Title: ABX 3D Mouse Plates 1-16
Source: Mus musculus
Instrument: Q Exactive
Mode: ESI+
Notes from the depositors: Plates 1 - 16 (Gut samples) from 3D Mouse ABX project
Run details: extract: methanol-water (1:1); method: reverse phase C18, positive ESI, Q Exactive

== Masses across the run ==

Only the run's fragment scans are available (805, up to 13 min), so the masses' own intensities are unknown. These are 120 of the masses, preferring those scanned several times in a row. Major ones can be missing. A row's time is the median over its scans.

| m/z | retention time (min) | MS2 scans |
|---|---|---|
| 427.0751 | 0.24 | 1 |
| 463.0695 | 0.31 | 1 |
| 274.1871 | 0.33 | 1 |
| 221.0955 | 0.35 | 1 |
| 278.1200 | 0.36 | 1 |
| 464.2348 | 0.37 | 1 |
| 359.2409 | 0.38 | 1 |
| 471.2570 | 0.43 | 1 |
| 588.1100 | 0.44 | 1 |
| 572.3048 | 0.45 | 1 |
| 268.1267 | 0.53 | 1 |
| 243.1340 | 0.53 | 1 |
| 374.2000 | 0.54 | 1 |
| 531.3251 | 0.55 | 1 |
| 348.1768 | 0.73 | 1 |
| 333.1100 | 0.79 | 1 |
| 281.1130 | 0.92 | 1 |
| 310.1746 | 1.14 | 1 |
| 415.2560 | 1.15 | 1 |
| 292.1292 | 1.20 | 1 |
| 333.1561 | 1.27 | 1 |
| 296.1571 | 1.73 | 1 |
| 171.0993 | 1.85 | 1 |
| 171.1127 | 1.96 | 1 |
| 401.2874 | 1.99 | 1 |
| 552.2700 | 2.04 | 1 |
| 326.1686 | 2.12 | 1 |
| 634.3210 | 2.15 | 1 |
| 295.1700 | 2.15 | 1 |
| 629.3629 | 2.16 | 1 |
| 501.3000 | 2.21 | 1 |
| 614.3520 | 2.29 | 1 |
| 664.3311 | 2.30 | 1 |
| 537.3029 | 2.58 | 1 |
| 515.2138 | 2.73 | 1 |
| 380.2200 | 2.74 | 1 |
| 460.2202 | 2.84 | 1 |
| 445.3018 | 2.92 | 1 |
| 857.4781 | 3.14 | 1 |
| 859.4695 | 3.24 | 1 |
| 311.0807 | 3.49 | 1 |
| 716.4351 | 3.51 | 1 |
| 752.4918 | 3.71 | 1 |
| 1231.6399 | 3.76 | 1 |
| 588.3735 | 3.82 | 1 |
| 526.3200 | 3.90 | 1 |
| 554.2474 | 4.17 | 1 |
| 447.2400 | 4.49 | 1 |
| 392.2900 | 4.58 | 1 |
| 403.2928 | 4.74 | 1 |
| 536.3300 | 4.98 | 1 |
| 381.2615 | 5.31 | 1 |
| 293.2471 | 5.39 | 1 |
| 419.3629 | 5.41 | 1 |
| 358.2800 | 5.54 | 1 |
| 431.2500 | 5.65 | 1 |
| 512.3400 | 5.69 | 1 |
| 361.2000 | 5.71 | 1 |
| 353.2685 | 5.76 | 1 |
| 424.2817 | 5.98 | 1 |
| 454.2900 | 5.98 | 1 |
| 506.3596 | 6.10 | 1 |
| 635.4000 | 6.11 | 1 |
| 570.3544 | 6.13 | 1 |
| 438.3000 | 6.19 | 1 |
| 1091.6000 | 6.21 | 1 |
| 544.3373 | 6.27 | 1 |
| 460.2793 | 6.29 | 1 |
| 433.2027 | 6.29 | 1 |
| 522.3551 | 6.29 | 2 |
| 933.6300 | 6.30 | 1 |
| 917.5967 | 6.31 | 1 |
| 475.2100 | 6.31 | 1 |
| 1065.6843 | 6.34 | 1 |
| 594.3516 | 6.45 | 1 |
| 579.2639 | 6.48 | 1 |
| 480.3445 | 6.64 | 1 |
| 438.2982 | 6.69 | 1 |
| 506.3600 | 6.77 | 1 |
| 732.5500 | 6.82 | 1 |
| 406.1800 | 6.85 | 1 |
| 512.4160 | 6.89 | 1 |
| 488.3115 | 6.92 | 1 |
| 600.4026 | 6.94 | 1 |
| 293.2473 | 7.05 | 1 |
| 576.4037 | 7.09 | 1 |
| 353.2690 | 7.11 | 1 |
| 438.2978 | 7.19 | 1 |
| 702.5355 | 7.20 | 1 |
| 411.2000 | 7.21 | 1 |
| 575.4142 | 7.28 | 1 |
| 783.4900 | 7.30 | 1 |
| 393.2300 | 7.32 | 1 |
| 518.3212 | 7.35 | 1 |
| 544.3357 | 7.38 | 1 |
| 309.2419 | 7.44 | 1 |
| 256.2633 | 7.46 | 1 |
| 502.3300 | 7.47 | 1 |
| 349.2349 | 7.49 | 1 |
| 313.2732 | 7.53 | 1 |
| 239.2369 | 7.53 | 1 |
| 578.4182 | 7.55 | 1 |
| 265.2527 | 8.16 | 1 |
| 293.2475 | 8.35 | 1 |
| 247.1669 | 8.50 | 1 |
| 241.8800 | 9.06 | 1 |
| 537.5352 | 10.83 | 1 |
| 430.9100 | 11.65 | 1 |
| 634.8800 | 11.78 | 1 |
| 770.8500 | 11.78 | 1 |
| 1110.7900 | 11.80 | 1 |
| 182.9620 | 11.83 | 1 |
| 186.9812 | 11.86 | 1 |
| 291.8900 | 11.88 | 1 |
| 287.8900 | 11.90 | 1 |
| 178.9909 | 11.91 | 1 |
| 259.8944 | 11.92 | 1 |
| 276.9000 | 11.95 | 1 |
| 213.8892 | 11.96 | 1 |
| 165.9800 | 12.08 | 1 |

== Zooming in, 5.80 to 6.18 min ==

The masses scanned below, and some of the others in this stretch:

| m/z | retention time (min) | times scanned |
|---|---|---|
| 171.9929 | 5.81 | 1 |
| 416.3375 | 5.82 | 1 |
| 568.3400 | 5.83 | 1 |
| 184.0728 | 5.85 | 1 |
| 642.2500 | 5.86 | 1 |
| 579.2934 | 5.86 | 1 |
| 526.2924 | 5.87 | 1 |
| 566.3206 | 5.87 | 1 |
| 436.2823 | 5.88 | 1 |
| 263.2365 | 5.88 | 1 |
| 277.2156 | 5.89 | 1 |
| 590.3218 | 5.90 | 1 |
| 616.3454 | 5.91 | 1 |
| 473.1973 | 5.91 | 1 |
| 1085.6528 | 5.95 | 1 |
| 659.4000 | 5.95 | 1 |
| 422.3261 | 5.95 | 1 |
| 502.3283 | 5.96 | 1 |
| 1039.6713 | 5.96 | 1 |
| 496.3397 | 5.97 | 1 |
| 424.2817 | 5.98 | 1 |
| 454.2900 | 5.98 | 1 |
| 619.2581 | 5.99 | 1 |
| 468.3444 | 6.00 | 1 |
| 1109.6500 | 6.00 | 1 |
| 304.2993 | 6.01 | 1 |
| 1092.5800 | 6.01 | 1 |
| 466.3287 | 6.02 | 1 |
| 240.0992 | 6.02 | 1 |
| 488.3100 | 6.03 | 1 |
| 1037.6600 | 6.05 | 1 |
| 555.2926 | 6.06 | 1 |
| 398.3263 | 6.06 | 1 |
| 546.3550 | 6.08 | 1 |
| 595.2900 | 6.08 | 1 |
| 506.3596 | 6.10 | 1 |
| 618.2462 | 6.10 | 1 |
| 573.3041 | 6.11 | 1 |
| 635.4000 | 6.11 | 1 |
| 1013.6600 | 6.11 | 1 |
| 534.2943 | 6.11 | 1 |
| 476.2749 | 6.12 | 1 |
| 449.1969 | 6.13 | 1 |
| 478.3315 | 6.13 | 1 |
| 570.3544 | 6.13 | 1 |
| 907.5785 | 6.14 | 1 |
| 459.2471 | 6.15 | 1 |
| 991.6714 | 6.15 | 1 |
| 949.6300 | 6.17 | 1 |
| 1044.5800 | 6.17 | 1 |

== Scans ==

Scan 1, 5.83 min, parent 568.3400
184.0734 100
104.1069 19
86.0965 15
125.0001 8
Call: Fragments are those of a lysophosphatidylcholine. Mass fits LPC 22:6, C30H50NO7P, as [M+H]+.
Assigned peaks: 86.0965 C5H12N+; 104.1069 C5H14NO+; 125.0001 C2H6O4P+; 184.0734 C5H15NO4P+

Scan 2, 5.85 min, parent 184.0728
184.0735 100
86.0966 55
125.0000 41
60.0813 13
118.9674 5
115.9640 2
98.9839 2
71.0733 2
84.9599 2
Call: The ion is C5H15NO4P+.
Assigned peaks: 60.0813 C3H10N+; 86.0966 C5H12N+ (loss of H3PO4); 125.0000 C2H6O4P+ (loss of C3H9N); 184.0735 precursor

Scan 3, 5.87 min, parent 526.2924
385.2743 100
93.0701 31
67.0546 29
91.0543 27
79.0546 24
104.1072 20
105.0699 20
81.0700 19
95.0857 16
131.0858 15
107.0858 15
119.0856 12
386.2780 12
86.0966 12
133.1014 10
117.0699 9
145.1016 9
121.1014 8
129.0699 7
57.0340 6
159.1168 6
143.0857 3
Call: LPE 22:6, C27H44NO7P, [M+H]+; lysophosphatidylethanolamine by its class-specific fragments. Double-bond position and branching are not determined.
Assigned peaks: 57.0340 C3H5O+; 67.0546 C5H7+; 79.0546 C6H7+; 81.0700 C6H9+; 91.0543 C7H7+; 93.0701 C7H9+; 95.0857 C7H11+; 105.0699 C8H9+; 107.0858 C8H11+; 117.0699 C9H9+; 119.0856 C9H11+; 121.1014 C9H13+; 129.0699 C10H9+; 131.0858 C10H11+; 133.1014 C10H13+; 145.1016 C11H13+; 159.1168 C12H15+; 385.2743 C25H37O3+

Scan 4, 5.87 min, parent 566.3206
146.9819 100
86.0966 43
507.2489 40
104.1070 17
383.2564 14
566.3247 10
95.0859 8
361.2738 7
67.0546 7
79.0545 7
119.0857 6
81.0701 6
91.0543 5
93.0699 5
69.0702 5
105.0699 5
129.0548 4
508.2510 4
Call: C28H50NNaO7P+; most likely C28H50NO7P as [M+Na]+. No structure assigned.
Assigned peaks: 67.0546 C5H7+; 69.0702 C5H9+; 79.0545 C6H7+; 81.0701 C6H9+; 86.0966 C5H12N+; 91.0543 C7H7+; 93.0699 C7H9+; 95.0859 C7H11+; 104.1070 C5H14NO+; 105.0699 C8H9+; 119.0857 C9H11+; 129.0548 C6H9O3+; 146.9819 C2H5NaO4P+; 361.2738 C23H37O3+; 507.2489 C25H41NaO7P+ (loss of C3H9N); 566.3247 precursor

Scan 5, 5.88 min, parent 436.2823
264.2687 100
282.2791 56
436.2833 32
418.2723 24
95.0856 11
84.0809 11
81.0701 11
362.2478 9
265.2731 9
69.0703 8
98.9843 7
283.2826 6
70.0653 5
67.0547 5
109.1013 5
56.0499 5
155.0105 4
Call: A weak lead: LPE O-16:2, C21H42NO6P, [M+H]+.
Assigned peaks: 56.0499 C3H6N+; 67.0547 C5H7+; 69.0703 C5H9+; 70.0653 C4H8N+; 81.0701 C6H9+; 84.0809 C5H10N+; 95.0856 C7H11+; 98.9843 H4O4P+; 109.1013 C8H13+; 155.0105 C3H8O5P+; 264.2687 C18H34N+; 282.2791 C18H36NO+; 418.2723 C21H41NO5P+ (loss of H2O); 436.2833 precursor

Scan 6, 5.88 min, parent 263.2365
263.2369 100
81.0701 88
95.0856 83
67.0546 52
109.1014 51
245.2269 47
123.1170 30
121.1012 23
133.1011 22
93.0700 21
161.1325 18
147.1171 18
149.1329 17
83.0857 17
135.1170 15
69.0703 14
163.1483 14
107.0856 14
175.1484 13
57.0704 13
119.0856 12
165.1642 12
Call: The ion is C18H31O+.
Assigned peaks: 57.0704 C4H9+; 67.0546 C5H7+; 69.0703 C5H9+; 81.0701 C6H9+; 83.0857 C6H11+; 93.0700 C7H9+; 95.0856 C7H11+; 107.0856 C8H11+; 109.1014 C8H13+; 119.0856 C9H11+; 121.1012 C9H13+; 123.1170 C9H15+; 133.1011 C10H13+; 135.1170 C10H15+; 147.1171 C11H15+; 149.1329 C11H17+; 161.1325 C12H17+; 163.1483 C12H19+; 165.1642 C12H21+ (loss of C6H10O); 175.1484 C13H19+ (loss of C5H12O); 245.2269 C18H29+ (loss of H2O); 263.2369 precursor

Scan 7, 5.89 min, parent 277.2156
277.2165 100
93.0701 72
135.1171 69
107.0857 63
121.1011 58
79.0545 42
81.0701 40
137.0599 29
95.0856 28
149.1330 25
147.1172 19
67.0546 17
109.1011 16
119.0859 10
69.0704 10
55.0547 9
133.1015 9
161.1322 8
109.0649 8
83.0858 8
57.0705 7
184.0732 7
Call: The ion is C18H29O2+.
Assigned peaks: 55.0547 C4H7+; 57.0705 C4H9+; 67.0546 C5H7+; 69.0704 C5H9+; 79.0545 C6H7+; 81.0701 C6H9+; 83.0858 C6H11+; 93.0701 C7H9+; 95.0856 C7H11+; 107.0857 C8H11+; 109.0649 C7H9O+; 109.1011 C8H13+; 119.0859 C9H11+; 121.1011 C9H13+; 133.1015 C10H13+; 135.1171 C10H15+; 137.0599 C8H9O2+; 147.1172 C11H15+; 149.1330 C11H17+; 161.1322 C12H17+; 277.2165 precursor

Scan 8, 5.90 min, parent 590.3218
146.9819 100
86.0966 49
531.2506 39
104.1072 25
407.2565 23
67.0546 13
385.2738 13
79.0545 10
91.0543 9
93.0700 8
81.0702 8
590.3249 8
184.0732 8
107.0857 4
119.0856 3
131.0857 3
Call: Comes out with scan 1, and together they fit one molecule, C30H50NO7P, as [M+H]+ there and [M+Na]+ here. A weak lead: LPC 22:6, C30H50NO7P, [M+Na]+.
Assigned peaks: 67.0546 C5H7+; 79.0545 C6H7+; 81.0702 C6H9+; 86.0966 C5H12N+; 91.0543 C7H7+; 93.0700 C7H9+; 104.1072 C5H14NO+; 107.0857 C8H11+; 146.9819 C2H5NaO4P+; 385.2738 C25H37O3+; 531.2506 C27H41NaO7P+ (loss of C3H9N); 590.3249 precursor

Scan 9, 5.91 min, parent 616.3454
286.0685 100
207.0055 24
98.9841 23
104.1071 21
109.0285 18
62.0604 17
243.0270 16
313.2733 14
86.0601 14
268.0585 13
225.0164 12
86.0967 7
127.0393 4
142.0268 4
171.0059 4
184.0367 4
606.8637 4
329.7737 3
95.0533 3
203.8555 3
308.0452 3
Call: C27H55NO12P+; most likely C27H54NO12P as [M+H]+. No structure assigned.
Ranked candidates for C27H54NO12P [M+H]+: CCCCCCCCCCCCCCCC(=O)OCC(O)COC1OC(COP(=O)(O)OCCN)C(O)C(O)C1O (in silico), p=0.17; other, p=0.83
Assigned peaks: 62.0604 C2H8NO+; 86.0601 C4H8NO+; 86.0967 C5H12N+; 98.9841 H4O4P+; 104.1071 C5H14NO+; 109.0285 C6H5O2+; 127.0393 C6H7O3+; 142.0268 C2H9NO4P+; 207.0055 C6H8O6P+; 225.0164 C6H10O7P+; 243.0270 C6H12O8P+; 268.0585 C8H15NO7P+; 286.0685 C8H17NO8P+; 313.2733 C19H37O3+

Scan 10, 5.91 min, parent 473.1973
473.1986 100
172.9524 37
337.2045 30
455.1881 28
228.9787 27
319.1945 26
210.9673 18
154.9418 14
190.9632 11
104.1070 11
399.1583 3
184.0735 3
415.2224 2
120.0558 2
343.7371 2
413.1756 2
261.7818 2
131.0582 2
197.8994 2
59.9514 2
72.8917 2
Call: Losses from the precursor: H2O to 455.1881. Low-mass fragments fit 120.0558 C6H6N3+, 104.1070 C5H14NO+. Often a marker: 104.1070 (choline); isomers are possible.

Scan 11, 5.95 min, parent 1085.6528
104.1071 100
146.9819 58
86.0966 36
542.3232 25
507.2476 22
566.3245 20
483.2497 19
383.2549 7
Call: Tentative composition C54H100N2NaO14P2+.
Assigned peaks: 86.0966 C5H12N+; 104.1071 C5H14NO+; 146.9819 C2H5NaO4P+

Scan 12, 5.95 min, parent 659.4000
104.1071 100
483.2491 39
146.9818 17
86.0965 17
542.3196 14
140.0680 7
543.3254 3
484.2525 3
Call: Low-mass fragments fit 104.1071 C5H14NO+, 86.0965 C5H12N+. Often a marker: 104.1071 (choline), 86.0965 (leucine or isoleucine immonium); isomers are possible.

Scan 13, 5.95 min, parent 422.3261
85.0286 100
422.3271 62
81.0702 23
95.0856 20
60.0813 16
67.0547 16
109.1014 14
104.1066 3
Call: The ion is C25H44NO4+.
Assigned peaks: 60.0813 C3H10N+; 67.0547 C5H7+; 81.0702 C6H9+; 85.0286 C4H5O2+; 95.0856 C7H11+; 109.1014 C8H13+; 422.3271 precursor

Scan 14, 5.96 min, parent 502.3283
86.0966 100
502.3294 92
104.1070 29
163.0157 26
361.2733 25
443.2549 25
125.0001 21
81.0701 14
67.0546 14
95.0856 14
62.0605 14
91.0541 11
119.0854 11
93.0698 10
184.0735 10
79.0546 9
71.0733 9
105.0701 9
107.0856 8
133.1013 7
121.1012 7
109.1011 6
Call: A weak lead: LPC O-18:4, C26H48NO6P, [M+H]+.
Assigned peaks: 62.0605 C2H8NO+; 67.0546 C5H7+; 79.0546 C6H7+; 81.0701 C6H9+; 86.0966 C5H12N+; 91.0541 C7H7+; 93.0698 C7H9+; 95.0856 C7H11+; 104.1070 C5H14NO+; 105.0701 C8H9+; 107.0856 C8H11+; 109.1011 C8H13+; 119.0854 C9H11+; 121.1012 C9H13+; 125.0001 C2H6O4P+; 133.1013 C10H13+; 163.0157 C5H8O4P+; 184.0735 C5H15NO4P+; 361.2733 C23H37O3+; 443.2549 C23H40O6P+ (loss of C3H9N); 502.3294 precursor

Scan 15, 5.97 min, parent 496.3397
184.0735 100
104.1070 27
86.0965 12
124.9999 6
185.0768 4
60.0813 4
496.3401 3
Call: Fragments are those of a lysophosphatidylcholine. Mass fits LPC 16:0, C24H50NO7P, as [M+H]+. The spectrum gives chain length, not branching or attachment site.
Assigned peaks: 86.0965 C5H12N+; 104.1070 C5H14NO+; 124.9999 C2H6O4P+; 184.0735 C5H15NO4P+; 496.3401 precursor

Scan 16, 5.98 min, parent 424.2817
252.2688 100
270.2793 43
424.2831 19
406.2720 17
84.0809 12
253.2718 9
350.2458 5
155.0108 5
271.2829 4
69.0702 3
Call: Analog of LPE O-16:1; mass difference -14.0157, -CH2. Likely C20H42NO6P, observed as [M+H]+. Suggests one CH2 fewer (demethylated form or lower homolog). The link is tentative.
Assigned peaks: 69.0702 C5H9+; 84.0809 C5H10N+; 155.0108 C3H8O5P+; 252.2688 C17H34N+; 270.2793 C17H36NO+; 350.2458 C17H37NO4P+ (loss of C3H6O2); 406.2720 C20H41NO5P+ (loss of H2O); 424.2831 precursor

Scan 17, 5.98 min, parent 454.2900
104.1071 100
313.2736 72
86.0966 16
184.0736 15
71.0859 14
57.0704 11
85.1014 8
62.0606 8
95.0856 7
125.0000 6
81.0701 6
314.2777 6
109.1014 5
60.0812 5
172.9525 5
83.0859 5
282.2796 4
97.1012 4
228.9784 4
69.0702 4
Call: The ion is C21H45NO7P+.
Assigned peaks: 57.0704 C4H9+; 60.0812 C3H10N+; 62.0606 C2H8NO+; 71.0859 C5H11+; 81.0701 C6H9+; 83.0859 C6H11+; 85.1014 C6H13+; 86.0966 C5H12N+; 95.0856 C7H11+; 97.1012 C7H13+; 104.1071 C5H14NO+; 109.1014 C8H13+; 125.0000 C2H6O4P+; 184.0736 C5H15NO4P+; 282.2796 C18H36NO+; 313.2736 C19H37O3+

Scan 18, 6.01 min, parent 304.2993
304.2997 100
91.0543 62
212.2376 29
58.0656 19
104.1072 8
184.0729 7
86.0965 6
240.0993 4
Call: Benzododecinium, CCCCCCCCCCCC[N+](C)(C)Cc1ccccc1 or a close isomer (C21H38N, [M]+).
Assigned peaks: 58.0656 C3H8N+; 86.0965 C5H12N+; 91.0543 C7H7+; 212.2376 C14H30N+ (loss of C7H8); 304.2997 precursor

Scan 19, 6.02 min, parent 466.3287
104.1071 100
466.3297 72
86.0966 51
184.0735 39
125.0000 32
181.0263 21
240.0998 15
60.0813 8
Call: [M+H]+ of LPC O-15:1, C23H48NO6P.
Assigned peaks: 60.0813 C3H10N+; 86.0966 C5H12N+; 104.1071 C5H14NO+; 125.0000 C2H6O4P+; 181.0263 C5H10O5P+; 184.0735 C5H15NO4P+; 240.0998 C8H19NO5P+; 466.3297 precursor

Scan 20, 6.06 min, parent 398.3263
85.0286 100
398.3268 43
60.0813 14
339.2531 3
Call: Fragments are those of a acylcarnitine. Mass fits CAR 16:1, C23H43NO4, as [M+H]+. Double-bond position and branching are not determined.
Assigned peaks: 60.0813 C3H10N+; 85.0286 C4H5O2+; 398.3268 precursor

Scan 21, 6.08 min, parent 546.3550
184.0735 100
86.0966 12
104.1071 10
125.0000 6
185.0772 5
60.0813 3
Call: lysophosphatidylcholine; LPC 20:3; C28H52NO7P; [M+H]+. The chain is known only by its carbons and double bonds.
Assigned peaks: 86.0966 C5H12N+; 104.1071 C5H14NO+; 125.0000 C2H6O4P+; 184.0735 C5H15NO4P+

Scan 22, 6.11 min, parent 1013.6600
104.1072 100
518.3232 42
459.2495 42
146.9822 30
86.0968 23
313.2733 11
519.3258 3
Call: The ion is C48H100N2NaO14P2+.
Assigned peaks: 86.0968 C5H12N+; 104.1072 C5H14NO+; 146.9822 C2H5NaO4P+; 313.2733 C19H37O3+

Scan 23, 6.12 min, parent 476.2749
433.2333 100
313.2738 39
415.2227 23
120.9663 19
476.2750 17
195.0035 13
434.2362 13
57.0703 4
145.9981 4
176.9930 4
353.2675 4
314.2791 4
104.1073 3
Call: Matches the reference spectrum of LPE 16:0: C21H44NO7P, ion [M+Na]+.
Assigned peaks: 57.0703 C4H9+; 145.9981 C2H6NNaO3P+; 176.9930 C3H7NaO5P+; 195.0035 C3H9NaO6P+; 313.2738 C19H37O3+; 353.2675 C19H38NaO4+; 415.2227 C19H37NaO6P+ (loss of C2H7NO); 433.2333 C19H39NaO7P+ (loss of C2H5N); 476.2750 precursor

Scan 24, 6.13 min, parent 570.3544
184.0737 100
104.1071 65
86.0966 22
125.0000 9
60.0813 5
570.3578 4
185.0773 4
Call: Lipid: LPC 22:5 (C30H52NO7P, [M+H]+). Double-bond position and branching are not determined.
Assigned peaks: 60.0813 C3H10N+; 86.0966 C5H12N+; 104.1071 C5H14NO+; 125.0000 C2H6O4P+; 184.0737 C5H15NO4P+; 570.3578 precursor

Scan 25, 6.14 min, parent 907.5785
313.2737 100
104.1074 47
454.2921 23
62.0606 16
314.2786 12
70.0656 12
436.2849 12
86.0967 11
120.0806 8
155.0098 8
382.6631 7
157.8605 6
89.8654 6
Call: Elutes with scan 23, and the two masses fit one molecule, C21H44NO7P, as [M+Na]+ there and [2M+H]+ here. So this ion is probably C42H89N2O14P2+.
Assigned peaks: 62.0606 C2H8NO+; 70.0656 C4H8N+; 86.0967 C5H12N+; 104.1074 C5H14NO+; 120.0806 C8H10N+; 313.2737 C19H37O3+; 436.2849 C28H38NO3+

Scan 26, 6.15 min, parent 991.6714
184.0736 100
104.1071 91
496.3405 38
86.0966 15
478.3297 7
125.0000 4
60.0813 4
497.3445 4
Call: The ion is C48H101N2O14P2+.
Assigned peaks: 60.0813 C3H10N+; 86.0966 C5H12N+; 104.1071 C5H14NO+; 125.0000 C2H6O4P+; 184.0736 C5H15NO4P+; 478.3297 C24H49NO6P+; 496.3405 C24H51NO7P+

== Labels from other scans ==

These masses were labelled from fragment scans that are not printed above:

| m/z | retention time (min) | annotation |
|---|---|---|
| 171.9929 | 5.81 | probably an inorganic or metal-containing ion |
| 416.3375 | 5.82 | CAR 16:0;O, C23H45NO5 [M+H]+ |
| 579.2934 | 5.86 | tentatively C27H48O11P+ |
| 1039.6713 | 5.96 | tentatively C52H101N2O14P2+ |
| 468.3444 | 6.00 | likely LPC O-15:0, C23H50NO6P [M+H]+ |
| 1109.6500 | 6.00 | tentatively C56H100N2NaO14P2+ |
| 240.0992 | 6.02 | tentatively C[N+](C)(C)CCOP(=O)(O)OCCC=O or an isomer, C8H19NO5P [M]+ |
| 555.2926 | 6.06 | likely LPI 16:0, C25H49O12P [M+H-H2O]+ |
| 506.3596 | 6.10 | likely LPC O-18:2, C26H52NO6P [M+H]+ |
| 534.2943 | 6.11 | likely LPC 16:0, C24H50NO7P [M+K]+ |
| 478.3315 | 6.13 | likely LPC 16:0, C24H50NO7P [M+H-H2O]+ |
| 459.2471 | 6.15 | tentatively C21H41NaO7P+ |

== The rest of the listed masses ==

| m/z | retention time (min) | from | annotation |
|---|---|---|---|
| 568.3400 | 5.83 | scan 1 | LPC 22:6, C30H50NO7P [M+H]+ |
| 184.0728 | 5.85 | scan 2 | C5H15NO4P+ |
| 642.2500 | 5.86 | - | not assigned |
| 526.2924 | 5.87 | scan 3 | LPE 22:6, C27H44NO7P [M+H]+ |
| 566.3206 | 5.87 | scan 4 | probably C28H50NO7P [M+Na]+ |
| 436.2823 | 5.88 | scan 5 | tentatively LPE O-16:2, C21H42NO6P [M+H]+ |
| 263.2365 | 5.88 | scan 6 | C18H31O+ |
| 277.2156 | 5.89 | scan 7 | C18H29O2+ |
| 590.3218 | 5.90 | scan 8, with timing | probably [M+Na]+ of the molecule that gives 568.3400 (LPC 22:6) |
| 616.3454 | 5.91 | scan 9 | probably C27H54NO12P [M+H]+ |
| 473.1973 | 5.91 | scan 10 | not assigned |
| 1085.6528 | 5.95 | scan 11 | tentatively C54H100N2NaO14P2+ |
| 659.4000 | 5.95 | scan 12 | not assigned |
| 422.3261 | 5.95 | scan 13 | C25H44NO4+ |
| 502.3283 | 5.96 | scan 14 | tentatively LPC O-18:4, C26H48NO6P [M+H]+ |
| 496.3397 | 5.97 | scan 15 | LPC 16:0, C24H50NO7P [M+H]+ |
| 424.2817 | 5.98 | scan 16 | probably C20H42NO6P [M+H]+ |
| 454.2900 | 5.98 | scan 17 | C21H45NO7P+ |
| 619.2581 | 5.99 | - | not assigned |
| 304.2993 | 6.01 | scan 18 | Benzododecinium or an isomer, C21H38N [M]+, usually a lab contaminant |
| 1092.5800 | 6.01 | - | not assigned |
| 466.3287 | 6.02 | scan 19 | LPC O-15:1, C23H48NO6P [M+H]+ |
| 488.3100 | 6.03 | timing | probably [M+Na]+ of the molecule that gives 466.3287 (LPC O-15:1) |
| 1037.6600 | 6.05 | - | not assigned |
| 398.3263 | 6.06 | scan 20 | CAR 16:1, C23H43NO4 [M+H]+ |
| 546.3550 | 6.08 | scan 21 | LPC 20:3, C28H52NO7P [M+H]+ |
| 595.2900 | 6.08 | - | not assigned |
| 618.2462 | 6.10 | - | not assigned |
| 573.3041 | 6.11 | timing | probably [M+H]+ of the molecule that gives 555.2926 (likely LPI 16:0) |
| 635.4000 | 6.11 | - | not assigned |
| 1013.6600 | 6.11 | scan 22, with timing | probably [2M+Na]+ of the molecule that gives 478.3315 (likely LPC 16:0) |
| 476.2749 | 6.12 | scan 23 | putatively LPE 16:0, C21H44NO7P [M+Na]+ |
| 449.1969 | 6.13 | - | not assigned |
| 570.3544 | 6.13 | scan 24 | LPC 22:5, C30H52NO7P [M+H]+ |
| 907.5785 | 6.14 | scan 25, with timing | probably [2M+H]+ of the molecule that gives 476.2749 (putatively LPE 16:0) |
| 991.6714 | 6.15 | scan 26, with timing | probably [2M+H]+ of the molecule that gives 534.2943 (likely LPC 16:0) |
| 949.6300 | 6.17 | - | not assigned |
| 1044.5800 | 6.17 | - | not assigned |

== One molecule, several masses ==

- At 5.83 min, 2 masses probably come from one molecule, LPC 22:6 (C30H50NO7P): 568.3400 [M+H]+ and 590.3218 [M+Na]+.
- At 6.02 min, 2 masses probably come from one molecule, LPC O-15:1 (C23H48NO6P): 466.3287 [M+H]+ and 488.3100 [M+Na]+.
- At 6.06 min, 2 masses probably come from one molecule, likely LPI 16:0 (C25H49O12P): 555.2926 [M+H-H2O]+ and 573.3041 [M+H]+.
- At 6.11 min, 2 masses probably come from one molecule, likely LPC 16:0 (C24H50NO7P): 534.2943 [M+K]+ and 991.6714 [2M+H]+.
- At 6.12 min, 2 masses probably come from one molecule, putatively LPE 16:0 (C21H44NO7P): 476.2749 [M+Na]+ and 907.5785 [2M+H]+.
- At 6.13 min, 2 masses probably come from one molecule, likely LPC 16:0 (C24H50NO7P): 478.3315 [M+H-H2O]+ and 1013.6600 [2M+Na]+.